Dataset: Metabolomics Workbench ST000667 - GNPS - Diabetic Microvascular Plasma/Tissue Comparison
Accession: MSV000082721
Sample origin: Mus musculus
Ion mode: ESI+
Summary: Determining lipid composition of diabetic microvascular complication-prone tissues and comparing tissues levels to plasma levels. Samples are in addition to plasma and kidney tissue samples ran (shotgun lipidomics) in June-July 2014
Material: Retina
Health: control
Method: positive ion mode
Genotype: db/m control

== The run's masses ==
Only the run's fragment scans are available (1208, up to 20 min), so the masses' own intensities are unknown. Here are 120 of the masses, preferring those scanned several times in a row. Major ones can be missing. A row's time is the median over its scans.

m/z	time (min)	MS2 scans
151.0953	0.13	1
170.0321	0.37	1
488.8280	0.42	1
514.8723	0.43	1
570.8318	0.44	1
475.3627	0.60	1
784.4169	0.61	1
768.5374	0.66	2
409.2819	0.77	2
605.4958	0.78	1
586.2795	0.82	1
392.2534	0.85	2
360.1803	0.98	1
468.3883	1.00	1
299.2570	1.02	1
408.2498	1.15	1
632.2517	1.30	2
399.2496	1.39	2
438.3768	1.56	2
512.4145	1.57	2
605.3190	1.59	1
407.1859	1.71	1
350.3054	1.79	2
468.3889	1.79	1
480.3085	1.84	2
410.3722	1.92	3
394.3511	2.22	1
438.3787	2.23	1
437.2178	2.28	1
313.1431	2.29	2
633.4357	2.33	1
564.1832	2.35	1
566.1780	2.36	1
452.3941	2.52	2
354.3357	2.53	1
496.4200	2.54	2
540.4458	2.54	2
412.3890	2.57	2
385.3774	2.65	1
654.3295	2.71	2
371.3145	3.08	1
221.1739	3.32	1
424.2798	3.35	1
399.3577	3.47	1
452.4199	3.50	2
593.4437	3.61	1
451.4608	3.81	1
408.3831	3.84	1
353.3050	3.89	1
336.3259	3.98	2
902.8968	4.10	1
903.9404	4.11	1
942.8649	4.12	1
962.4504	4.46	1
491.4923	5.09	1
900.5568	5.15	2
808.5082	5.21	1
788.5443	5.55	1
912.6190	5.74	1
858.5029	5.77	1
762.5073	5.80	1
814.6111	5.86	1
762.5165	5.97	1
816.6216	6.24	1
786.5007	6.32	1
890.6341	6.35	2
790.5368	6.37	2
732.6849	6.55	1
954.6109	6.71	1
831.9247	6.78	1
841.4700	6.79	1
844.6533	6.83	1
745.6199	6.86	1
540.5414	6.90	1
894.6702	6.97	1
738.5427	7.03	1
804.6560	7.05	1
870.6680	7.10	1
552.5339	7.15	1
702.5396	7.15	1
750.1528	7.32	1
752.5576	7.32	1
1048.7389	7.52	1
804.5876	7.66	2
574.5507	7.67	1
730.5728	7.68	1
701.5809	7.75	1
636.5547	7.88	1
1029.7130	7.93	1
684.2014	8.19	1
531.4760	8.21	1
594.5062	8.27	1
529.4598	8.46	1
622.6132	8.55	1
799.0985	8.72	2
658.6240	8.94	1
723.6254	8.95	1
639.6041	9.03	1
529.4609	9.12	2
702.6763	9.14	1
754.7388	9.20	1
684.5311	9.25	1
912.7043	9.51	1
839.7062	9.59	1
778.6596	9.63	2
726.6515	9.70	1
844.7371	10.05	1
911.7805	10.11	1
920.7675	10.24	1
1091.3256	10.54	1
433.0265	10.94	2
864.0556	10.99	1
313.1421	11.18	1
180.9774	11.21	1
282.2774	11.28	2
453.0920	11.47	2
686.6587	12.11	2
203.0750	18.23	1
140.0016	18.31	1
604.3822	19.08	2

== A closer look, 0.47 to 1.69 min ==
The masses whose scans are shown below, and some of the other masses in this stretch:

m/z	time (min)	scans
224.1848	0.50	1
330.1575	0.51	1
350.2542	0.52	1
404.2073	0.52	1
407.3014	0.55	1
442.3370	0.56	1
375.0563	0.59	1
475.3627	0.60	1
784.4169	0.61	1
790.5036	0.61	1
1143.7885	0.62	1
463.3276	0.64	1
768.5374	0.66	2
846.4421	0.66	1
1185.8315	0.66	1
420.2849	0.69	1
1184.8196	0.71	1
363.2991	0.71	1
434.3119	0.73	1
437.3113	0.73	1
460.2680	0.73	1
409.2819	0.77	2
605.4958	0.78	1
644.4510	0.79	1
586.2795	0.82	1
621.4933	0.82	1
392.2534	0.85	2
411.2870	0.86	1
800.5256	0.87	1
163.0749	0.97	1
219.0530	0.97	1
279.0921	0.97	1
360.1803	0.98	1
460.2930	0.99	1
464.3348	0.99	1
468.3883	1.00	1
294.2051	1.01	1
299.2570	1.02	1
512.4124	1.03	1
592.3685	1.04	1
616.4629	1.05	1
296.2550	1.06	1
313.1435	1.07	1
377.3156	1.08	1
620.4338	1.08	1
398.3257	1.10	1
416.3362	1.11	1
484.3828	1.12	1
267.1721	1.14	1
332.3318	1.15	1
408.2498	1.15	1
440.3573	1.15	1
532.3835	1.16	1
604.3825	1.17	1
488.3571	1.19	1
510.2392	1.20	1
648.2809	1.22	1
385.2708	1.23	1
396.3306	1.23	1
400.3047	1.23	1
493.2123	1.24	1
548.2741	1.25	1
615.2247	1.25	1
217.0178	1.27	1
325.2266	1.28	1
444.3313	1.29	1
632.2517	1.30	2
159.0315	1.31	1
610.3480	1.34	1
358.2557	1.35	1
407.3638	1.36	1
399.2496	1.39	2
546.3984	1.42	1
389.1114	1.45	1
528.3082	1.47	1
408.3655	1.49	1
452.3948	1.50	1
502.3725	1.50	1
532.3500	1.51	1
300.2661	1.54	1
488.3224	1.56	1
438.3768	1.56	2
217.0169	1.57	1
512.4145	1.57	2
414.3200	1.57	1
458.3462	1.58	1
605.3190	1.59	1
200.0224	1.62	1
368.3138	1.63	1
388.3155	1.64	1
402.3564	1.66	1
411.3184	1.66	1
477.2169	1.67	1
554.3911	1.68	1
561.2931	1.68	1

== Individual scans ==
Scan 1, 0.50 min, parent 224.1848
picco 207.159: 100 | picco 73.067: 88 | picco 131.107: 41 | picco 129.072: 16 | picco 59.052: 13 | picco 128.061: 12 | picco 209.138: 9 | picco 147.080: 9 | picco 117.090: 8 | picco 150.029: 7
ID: The ion is C10H26NO4+. Another ion of the same compound would help confirm this.
Fragment ions:
131.107 C7H15O2+
207.159 C10H23O4+ (loss of NH3)

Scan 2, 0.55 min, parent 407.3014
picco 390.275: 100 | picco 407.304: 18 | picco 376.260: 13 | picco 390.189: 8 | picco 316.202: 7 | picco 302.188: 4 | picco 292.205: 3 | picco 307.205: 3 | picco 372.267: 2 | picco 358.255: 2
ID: C22H39N4O3+; most likely C22H35N3O3 as [M+NH4]+. No structure assigned.
Fragment ions:
376.260 C21H34N3O3+ (loss of CH5N)
390.275 C22H36N3O3+ (loss of NH3)
407.304 precursor

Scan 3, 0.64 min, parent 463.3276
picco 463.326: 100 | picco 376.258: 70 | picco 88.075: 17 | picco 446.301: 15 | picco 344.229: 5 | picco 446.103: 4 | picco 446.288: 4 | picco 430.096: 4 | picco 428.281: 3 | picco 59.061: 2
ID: Mass differences fit NH3 to 446.301. Formula candidates: C25H43N4O4+, score 0.75. If C25H43N4O4+: assigned ions: 446.301 C25H40N3O4+, 376.258 C21H34N3O3+, 88.075 C4H10NO+.

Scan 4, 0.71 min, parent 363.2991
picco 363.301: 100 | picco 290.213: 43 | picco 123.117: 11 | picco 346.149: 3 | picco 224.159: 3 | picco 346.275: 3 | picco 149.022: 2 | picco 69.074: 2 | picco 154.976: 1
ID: C22H39N2O2+; most likely C22H38N2O2 as [M+H]+. No structure assigned.
Fragment ions:
123.117 C9H15+
290.213 C18H28NO2+ (loss of C4H11N)
346.275 C22H36NO2+ (loss of NH3)
363.301 precursor

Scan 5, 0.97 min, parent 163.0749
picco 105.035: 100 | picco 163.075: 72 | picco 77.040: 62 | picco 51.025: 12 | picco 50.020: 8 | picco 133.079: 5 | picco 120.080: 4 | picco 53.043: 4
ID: Tentative composition C10H11O2+. The call may need more than this one scan.

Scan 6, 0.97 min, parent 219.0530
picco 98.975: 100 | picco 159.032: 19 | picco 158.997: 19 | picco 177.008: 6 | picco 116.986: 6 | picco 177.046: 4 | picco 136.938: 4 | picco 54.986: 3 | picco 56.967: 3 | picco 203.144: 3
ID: Reads as metal adduct ion.

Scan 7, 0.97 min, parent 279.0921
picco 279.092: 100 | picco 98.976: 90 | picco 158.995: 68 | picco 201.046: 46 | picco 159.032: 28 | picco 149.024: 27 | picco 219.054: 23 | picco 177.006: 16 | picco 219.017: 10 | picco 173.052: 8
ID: The ion is C18H16OP+. Some main peaks are unassigned, so the spectrum may be mixed.

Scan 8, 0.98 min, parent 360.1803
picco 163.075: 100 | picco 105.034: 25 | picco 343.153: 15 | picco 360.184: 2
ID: Tentatively Di(propylene glycol) dibenzoate, CC(COCC(C)OC(=O)c1ccccc1)OC(=O)c1ccccc1 or a related isomer (C20H22O5, [M+NH4]+).
Candidates for C20H22O5 [M+NH4]+, with the chance of each:
Di(propylene glycol) dibenzoate, CC(COCC(C)OC(=O)c1ccccc1)OC(=O)c1ccccc1 (0.40)
3-(3-benzoyloxypropoxy)propyl benzoate, O=C(OCCCOCCCOC(=O)c1ccccc1)c1ccccc1 (0.08)
2-(2-benzoyloxypropoxy)propyl benzoate, CC(COC(=O)c1ccccc1)OCC(C)OC(=O)c1ccccc1 (0.04)
2-(1-benzoyloxypropan-2-yloxy)propyl benzoate, CC(COC(=O)c1ccccc1)OC(C)COC(=O)c1ccccc1 (0.03)
none of these (0.45)
Fragment ions:
105.034 C7H5O+
163.075 C10H11O2+
343.153 C20H23O5+ (loss of NH3)
360.184 precursor

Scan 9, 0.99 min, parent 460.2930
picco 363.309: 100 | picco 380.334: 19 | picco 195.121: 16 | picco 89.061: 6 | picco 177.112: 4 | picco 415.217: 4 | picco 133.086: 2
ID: Tentatively CCCCCCCCCCCCOCCOCCOCCOCCOS(=O)(=O)O or a related isomer (C20H42O8S, [M+NH4]+).
Fragment ions:
177.112 C8H17O4+
195.121 C12H19S+
363.309 C20H43O5+ (loss of H3NO3S)

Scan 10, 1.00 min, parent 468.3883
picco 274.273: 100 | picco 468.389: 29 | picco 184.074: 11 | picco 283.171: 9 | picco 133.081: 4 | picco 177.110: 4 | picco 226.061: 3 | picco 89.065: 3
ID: Tentative composition C24H54NO7+. A better scan would help confirm this.
Fragment ions:
274.273 C16H36NO2+
468.389 precursor

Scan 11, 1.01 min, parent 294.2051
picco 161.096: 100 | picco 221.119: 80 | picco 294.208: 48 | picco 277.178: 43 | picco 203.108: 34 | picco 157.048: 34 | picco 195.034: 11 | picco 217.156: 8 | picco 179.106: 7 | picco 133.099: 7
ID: The ion is C17H28NO3+. A better scan would help confirm this.

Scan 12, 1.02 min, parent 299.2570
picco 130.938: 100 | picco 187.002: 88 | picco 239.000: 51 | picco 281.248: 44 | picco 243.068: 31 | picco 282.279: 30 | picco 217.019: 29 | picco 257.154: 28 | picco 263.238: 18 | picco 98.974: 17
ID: Mass differences fit H2O to 281.248.

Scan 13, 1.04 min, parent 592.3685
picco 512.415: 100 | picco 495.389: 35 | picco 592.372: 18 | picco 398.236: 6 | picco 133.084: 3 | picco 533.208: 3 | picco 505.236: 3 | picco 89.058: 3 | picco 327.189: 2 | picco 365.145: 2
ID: Tentative composition C26H58NO11S+.

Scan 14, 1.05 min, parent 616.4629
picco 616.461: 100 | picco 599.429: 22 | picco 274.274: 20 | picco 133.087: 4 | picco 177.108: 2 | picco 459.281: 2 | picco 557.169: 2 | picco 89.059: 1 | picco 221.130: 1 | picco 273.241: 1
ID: The ion is C30H66NO11+. A better scan would help confirm this.
Fragment ions:
89.059 C4H9O2+
133.087 C6H13O3+
273.241 C16H33O3+
274.274 C16H36NO2+
459.281 C20H43O11+
616.461 precursor

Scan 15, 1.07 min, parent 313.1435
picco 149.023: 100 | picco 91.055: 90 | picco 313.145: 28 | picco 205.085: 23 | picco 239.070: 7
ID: [M+H]+ of C19H20O4; probably Benzyl butyl phthalate, CCCCOC(=O)c1ccccc1C(=O)OCc1ccccc1 or a near isomer.
Candidates for C19H20O4 [M+H]+, with the chance of each:
Benzyl butyl phthalate, CCCCOC(=O)c1ccccc1C(=O)OCc1ccccc1 (0.45)
none of these (0.55)
Fragment ions:
91.055 C7H7+
149.023 C8H5O3+
205.085 C12H13O3+
239.070 C15H11O3+ (loss of C4H10O)
313.145 precursor

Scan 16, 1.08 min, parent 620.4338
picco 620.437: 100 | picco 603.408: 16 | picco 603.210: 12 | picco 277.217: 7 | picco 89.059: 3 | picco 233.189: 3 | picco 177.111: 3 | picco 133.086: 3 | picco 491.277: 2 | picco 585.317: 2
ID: Tentative composition C32H62NO10+. A better scan would help confirm this.
Candidates for C32H58O10 [M+NH4]+, with the chance of each:
Igepal CA, CC(C)(C)CC(C)(C)c1ccc(OCCOCCOCCOCCOCCOCCOCCOCCOCCO)cc1 (0.38)
none of these (0.62)
Fragment ions:
89.059 C4H9O2+
133.086 C6H13O3+
233.189 C16H25O+
277.217 C18H29O2+
603.408 C32H59O10+ (loss of NH3)
620.437 precursor

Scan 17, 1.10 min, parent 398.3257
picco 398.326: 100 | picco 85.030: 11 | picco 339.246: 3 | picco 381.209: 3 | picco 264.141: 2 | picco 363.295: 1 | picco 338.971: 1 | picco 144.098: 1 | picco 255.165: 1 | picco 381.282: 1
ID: The ion is C23H44NO4+.

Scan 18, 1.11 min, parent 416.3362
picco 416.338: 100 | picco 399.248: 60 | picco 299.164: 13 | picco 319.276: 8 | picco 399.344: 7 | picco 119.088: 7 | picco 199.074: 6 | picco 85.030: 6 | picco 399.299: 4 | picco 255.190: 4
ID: Tentative composition C23H46NO5+.

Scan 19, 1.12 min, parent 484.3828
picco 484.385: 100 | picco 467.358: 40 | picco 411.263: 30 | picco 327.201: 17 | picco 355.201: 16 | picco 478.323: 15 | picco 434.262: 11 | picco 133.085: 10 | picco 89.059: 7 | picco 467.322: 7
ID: The ion is C24H54NO8+. A better scan would help confirm this.

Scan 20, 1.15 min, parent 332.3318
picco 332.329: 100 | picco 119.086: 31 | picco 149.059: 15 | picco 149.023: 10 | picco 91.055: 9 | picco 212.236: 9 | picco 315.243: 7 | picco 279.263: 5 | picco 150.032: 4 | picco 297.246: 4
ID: The ion is C23H42N+. A better scan would help confirm this.

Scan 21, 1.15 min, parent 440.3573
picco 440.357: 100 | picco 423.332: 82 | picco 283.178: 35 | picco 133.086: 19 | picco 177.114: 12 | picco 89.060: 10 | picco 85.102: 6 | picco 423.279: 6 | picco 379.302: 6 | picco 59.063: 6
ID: C22H50NO7+; most likely C22H46O7 as [M+NH4]+. No structure assigned. Class: Organooxygen compounds. A better scan would help confirm this.
Candidates for C22H46O7 [M+NH4]+, with the chance of each:
CCCCCCCCCCOCCOCCOCCOCCOCCOCCO (0.43)
CC(C)CCCCCCCOCCOCCOCCOCCOCCOCCO (0.05)
CCC(C)CCCCCCOCCOCCOCCOCCOCCOCCO (in silico) (0.03)
none of these (0.49)
Fragment ions:
89.060 C4H9O2+
133.086 C6H13O3+
177.114 C11H15NO+•
423.332 C22H47O7+ (loss of NH3)
440.357 precursor

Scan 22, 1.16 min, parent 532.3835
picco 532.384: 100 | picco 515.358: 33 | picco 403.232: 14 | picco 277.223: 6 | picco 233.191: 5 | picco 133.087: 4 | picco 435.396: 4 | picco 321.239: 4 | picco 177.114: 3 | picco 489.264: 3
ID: [M+NH4]+ of C28H50O8; best candidate, uncertain: CC(C)(C)CC(C)(C)c1ccc(OCCOCCOCCOCCOCCOCCOCCO)cc1. Class: Benzene and substituted derivatives.
Candidates for C28H50O8 [M+NH4]+, with the chance of each:
CC(C)(C)CC(C)(C)c1ccc(OCCOCCOCCOCCOCCOCCOCCO)cc1 (0.69)
CCCCCC(C)(C)c1ccc(OCCOCCOCCOCCOCCOCCOCCO)cc1 (0.03)
none of these (0.28)
Fragment ions:
233.191 C16H25O+
403.232 C20H35O8+
515.358 C28H51O8+ (loss of NH3)
532.384 precursor

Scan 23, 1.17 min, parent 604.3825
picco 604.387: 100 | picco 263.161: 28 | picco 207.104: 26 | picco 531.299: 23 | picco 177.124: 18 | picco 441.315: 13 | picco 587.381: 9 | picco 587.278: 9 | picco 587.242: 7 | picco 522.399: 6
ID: Tentative composition C34H54NO8+.

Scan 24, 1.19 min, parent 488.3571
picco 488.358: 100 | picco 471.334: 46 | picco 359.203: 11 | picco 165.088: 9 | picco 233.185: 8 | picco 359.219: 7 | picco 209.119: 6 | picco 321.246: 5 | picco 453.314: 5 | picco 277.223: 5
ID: [M+NH4]+ of C26H46O7, probably CC(C)(C)CC(C)(C)c1ccc(OCCOCCOCCOCCOCCOCCO)cc1. Class: Benzene and substituted derivatives. A better scan would help confirm this.
Candidates for C26H46O7 [M+NH4]+, with the chance of each:
CC(C)(C)CC(C)(C)c1ccc(OCCOCCOCCOCCOCCOCCO)cc1 (0.72)
none of these (0.28)
Fragment ions:
209.119 C15H15N+•
471.334 C26H47O7+ (loss of NH3)
488.358 precursor

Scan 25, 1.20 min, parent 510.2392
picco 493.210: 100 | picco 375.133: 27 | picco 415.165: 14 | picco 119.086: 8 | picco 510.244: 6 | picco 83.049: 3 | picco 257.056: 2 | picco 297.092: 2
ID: Small ions: 119.086 C9H11+. Formula candidates: C31H32N3O4+, score 0.29.

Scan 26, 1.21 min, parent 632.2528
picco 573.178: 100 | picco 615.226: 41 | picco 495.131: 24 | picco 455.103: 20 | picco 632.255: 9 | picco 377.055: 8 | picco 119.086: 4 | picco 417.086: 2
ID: Mass differences fit NH3 to 615.226, C3H9N to 573.178. Formula candidates: C28H42NO15+, score 0.69; C41H34N3O4+, score 0.18. If right, neutral C28H38O15, [M+NH4]+. If C28H42NO15+: fragment formulas: 615.226 C28H39O15+, 573.178 C25H33O15+, 495.131 C19H27O15+, 455.103 C16H23O15+, 377.055 C10H17O15+.

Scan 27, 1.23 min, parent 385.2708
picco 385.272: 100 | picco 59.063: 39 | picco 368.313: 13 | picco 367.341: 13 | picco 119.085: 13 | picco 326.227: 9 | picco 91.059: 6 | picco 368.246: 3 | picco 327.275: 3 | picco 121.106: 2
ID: Tentative composition C25H37O3+. Possibly formed in the source.

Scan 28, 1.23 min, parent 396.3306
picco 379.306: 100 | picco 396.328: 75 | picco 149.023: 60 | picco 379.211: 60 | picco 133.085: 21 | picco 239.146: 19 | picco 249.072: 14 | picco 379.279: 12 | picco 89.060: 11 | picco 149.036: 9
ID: Mass differences fit NH3 to 379.306. Small ions: 89.060 C4H9O2+.

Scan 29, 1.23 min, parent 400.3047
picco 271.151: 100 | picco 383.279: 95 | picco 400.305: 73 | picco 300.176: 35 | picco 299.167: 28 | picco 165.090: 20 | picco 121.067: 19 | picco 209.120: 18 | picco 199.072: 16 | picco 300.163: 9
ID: The ion is C22H42NO5+. A better scan would help confirm this.

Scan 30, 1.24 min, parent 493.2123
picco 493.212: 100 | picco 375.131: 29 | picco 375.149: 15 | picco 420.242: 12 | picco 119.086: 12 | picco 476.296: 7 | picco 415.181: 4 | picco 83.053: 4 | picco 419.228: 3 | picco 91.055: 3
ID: Small ions: 119.086 C9H11+, 91.055 C7H7+.

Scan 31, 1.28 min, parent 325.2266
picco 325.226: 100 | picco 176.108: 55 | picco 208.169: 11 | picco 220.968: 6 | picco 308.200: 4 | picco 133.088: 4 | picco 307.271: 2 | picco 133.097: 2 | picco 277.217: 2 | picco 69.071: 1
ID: Level 4: C21H29N2O+.
Fragment ions:
176.108 C11H14NO+
208.169 C13H22NO+
308.200 C21H26NO+ (loss of NH3)
325.226 precursor

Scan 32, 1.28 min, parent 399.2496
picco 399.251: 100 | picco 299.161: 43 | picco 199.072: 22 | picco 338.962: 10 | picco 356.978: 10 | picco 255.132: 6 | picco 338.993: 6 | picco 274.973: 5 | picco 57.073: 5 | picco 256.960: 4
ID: Tri(butoxyethyl)phosphate, CCCCOCCOP(=O)(OCCOCCCC)OCCOCCCC or a close isomer (C18H39O7P, [M+H]+). Class: Organic phosphoric acids and derivatives.
Candidates for C18H39O7P [M+H]+, with the chance of each:
Tri(butoxyethyl)phosphate, CCCCOCCOP(=O)(OCCOCCCC)OCCOCCCC (0.47)
none of these (0.53)
Fragment ions:
199.072 C6H16O5P+
299.161 C12H28O6P+
399.251 precursor

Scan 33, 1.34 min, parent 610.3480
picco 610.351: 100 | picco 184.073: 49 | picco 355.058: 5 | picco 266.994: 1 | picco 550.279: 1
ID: [M+H]+ of PC 24:6, C32H52NO8P (rule-based lipid annotation).
Fragment ions:
184.073 C5H15NO4P+
355.058 C15H16O8P+
610.351 precursor

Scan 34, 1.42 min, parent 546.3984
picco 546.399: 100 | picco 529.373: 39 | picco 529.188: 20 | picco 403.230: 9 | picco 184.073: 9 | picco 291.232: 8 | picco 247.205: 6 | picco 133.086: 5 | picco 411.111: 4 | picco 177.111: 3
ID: C29H56NO8+; most likely C29H52O8 as [M+NH4]+. No structure assigned.
Candidates for C29H52O8 [M+NH4]+, with the chance of each:
CCCCCCCCCc1ccc(OCCOCCOCCOCCOCCOCCOCCO)cc1 (0.37)
CCCCCCC(C)(C)c1ccc(OCCOCCOCCOCCOCCOCCOCCO)cc1 (0.09)
CC(C)CCCCCCc1ccc(OCCOCCOCCOCCOCCOCCOCCO)cc1 (0.04)
none of these (0.50)
Fragment ions:
247.205 C17H27O+
291.232 C19H31O2+
403.230 C20H35O8+
529.373 C29H53O8+ (loss of NH3)
546.399 precursor

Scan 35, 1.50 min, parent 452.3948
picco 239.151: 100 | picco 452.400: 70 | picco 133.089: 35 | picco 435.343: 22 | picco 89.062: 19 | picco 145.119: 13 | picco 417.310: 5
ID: The ion is C24H54NO6+.

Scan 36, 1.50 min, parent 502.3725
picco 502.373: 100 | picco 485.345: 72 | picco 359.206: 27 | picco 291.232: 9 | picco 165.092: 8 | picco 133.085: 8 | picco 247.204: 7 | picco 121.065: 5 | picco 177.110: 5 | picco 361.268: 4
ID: C27H52NO7+; most likely C27H48O7 as [M+NH4]+. No structure assigned. Class: Benzene and substituted derivatives.
Candidates for C27H48O7 [M+NH4]+, with the chance of each:
CCCCCCC(C)(C)c1ccc(OCCOCCOCCOCCOCCOCCO)cc1 (0.13)
CCCCCCCCCc1ccc(OCCOCCOCCOCCOCCOCCO)cc1 (0.12)
none of these (0.75)
Fragment ions:
121.065 C8H9O+
165.092 C10H13O2+
247.204 C17H27O+
359.206 C18H31O7+
485.345 C27H49O7+ (loss of NH3)
502.373 precursor

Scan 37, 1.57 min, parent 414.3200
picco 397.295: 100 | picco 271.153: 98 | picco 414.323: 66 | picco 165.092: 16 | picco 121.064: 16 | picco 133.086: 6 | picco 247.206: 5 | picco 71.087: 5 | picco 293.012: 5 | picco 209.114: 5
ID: C23H44NO5+; most likely C23H40O5 as [M+NH4]+. No structure assigned.
Candidates for C23H40O5 [M+NH4]+, with the chance of each:
CCCCCCC(C)(C)c1ccc(OCCOCCOCCOCCO)cc1 (0.43)
nonoxynol 4, CCCCCCCCCc1ccc(OCCOCCOCCOCCO)cc1 (0.14)
CCCCCC(C)(CC)c1ccc(OCCOCCOCCOCCO)cc1 (0.03)
none of these (0.40)
Fragment ions:
165.092 C10H13O2+
271.153 C14H23O5+
397.295 C23H41O5+ (loss of NH3)
414.323 precursor

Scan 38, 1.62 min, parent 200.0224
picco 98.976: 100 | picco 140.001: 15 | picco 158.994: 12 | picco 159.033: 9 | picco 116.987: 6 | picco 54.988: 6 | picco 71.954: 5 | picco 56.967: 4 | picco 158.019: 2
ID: Probably not a sample metabolite as such: calcium adduct ion, CaC6H10NO4+.

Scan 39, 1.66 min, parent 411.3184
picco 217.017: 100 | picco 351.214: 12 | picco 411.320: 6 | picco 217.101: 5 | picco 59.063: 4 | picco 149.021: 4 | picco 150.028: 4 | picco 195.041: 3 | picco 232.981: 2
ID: Tentative composition C23H43N2O4+. Another ion of the same compound would help confirm this.

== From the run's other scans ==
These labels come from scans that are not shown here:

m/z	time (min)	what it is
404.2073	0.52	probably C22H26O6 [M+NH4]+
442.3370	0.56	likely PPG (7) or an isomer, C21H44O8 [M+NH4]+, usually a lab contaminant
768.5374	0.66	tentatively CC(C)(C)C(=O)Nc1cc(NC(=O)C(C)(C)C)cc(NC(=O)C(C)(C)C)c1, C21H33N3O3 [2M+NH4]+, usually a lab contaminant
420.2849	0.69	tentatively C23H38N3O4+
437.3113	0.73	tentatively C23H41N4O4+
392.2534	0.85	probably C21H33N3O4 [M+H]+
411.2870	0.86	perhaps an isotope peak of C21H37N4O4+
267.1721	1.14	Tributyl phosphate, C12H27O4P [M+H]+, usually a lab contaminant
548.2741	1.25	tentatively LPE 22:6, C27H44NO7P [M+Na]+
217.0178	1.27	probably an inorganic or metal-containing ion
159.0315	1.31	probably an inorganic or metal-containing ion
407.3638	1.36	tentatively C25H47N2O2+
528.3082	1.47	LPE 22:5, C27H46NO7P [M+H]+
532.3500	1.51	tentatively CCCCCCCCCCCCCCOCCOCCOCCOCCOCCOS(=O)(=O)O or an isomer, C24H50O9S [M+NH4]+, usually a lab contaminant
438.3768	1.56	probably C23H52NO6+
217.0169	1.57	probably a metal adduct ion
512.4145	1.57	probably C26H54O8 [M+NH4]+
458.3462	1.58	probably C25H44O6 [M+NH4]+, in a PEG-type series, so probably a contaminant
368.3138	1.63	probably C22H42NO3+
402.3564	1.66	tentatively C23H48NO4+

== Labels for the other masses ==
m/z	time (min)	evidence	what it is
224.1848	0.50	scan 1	probably C10H26NO4+
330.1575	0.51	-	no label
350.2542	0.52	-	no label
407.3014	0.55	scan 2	probably C22H35N3O3 [M+NH4]+
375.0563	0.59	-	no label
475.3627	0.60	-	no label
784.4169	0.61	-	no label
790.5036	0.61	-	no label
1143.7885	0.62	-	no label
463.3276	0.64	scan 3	no label
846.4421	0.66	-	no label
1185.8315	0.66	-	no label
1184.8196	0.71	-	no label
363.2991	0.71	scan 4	probably C22H38N2O2 [M+H]+
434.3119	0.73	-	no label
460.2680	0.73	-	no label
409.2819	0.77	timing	probably [M+NH4]+ of the molecule that gives 392.2534 (C21H33N3O4)
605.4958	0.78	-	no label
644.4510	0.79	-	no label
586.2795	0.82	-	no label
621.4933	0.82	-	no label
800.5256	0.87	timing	probably [2M+NH4]+ of the molecule that gives 392.2534 (C21H33N3O4)
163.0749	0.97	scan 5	tentatively C10H11O2+
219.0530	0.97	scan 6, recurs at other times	probably a metal adduct ion (perhaps background, or a peak's tail)
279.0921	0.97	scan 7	probably C18H16OP+ (the spectrum may be mixed)
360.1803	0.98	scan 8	tentatively Di(propylene glycol) dibenzoate or an isomer, C20H22O5 [M+NH4]+, usually a lab contaminant
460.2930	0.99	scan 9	tentatively CCCCCCCCCCCCOCCOCCOCCOCCOS(=O)(=O)O or an isomer, C20H42O8S [M+NH4]+, usually a lab contaminant
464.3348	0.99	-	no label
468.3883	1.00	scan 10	tentatively C24H54NO7+
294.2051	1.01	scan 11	probably C17H28NO3+
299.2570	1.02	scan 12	no label
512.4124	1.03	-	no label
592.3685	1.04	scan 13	tentatively C26H58NO11S+
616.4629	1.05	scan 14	probably C30H66NO11+
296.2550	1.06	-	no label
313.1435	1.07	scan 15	likely Benzyl butyl phthalate or an isomer, C19H20O4 [M+H]+, usually a lab contaminant
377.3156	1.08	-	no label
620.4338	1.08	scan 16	tentatively C32H62NO10+
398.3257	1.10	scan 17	probably C23H44NO4+
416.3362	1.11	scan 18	tentatively C23H46NO5+
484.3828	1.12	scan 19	probably C24H54NO8+
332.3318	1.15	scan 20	probably C23H42N+
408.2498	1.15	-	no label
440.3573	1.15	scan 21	probably C22H46O7 [M+NH4]+
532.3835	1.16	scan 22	tentatively CC(C)(C)CC(C)(C)c1ccc(OCCOCCOCCOCCOCCOCCOCCO)cc1, C28H50O8 [M+NH4]+, usually a lab contaminant
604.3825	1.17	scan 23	tentatively C34H54NO8+
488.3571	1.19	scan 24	likely CC(C)(C)CC(C)(C)c1ccc(OCCOCCOCCOCCOCCOCCO)cc1, C26H46O7 [M+NH4]+, usually a lab contaminant
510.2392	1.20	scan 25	no label
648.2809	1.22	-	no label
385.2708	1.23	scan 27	tentatively C25H37O3+
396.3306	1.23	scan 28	no label
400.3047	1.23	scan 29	probably C22H42NO5+
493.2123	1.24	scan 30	no label
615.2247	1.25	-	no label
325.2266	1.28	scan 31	C21H29N2O+
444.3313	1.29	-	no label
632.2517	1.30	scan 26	no label
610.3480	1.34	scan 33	PC 24:6, C32H52NO8P [M+H]+
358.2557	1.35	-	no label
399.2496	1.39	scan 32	Tri(butoxyethyl)phosphate or an isomer, C18H39O7P [M+H]+, usually a lab contaminant
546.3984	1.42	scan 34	probably C29H52O8 [M+NH4]+, in a PEG-type series, so probably a contaminant
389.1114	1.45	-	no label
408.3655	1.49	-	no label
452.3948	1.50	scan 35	probably C24H54NO6+
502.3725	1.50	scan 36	probably C27H48O7 [M+NH4]+, in a PEG-type series, so probably a contaminant
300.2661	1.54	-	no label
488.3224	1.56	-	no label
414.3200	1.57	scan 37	probably C23H40O5 [M+NH4]+, in a PEG-type series, so probably a contaminant
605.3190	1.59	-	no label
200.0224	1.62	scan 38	probably a calcium adduct ion
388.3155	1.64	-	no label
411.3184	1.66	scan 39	tentatively C23H43N2O4+
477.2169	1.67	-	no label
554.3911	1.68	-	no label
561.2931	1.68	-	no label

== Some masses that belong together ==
- At 0.85 min, 3 masses probably come from one molecule, C21H33N3O4: 392.2534 [M+H]+, 409.2819 [M+NH4]+ and 800.5256 [2M+NH4]+.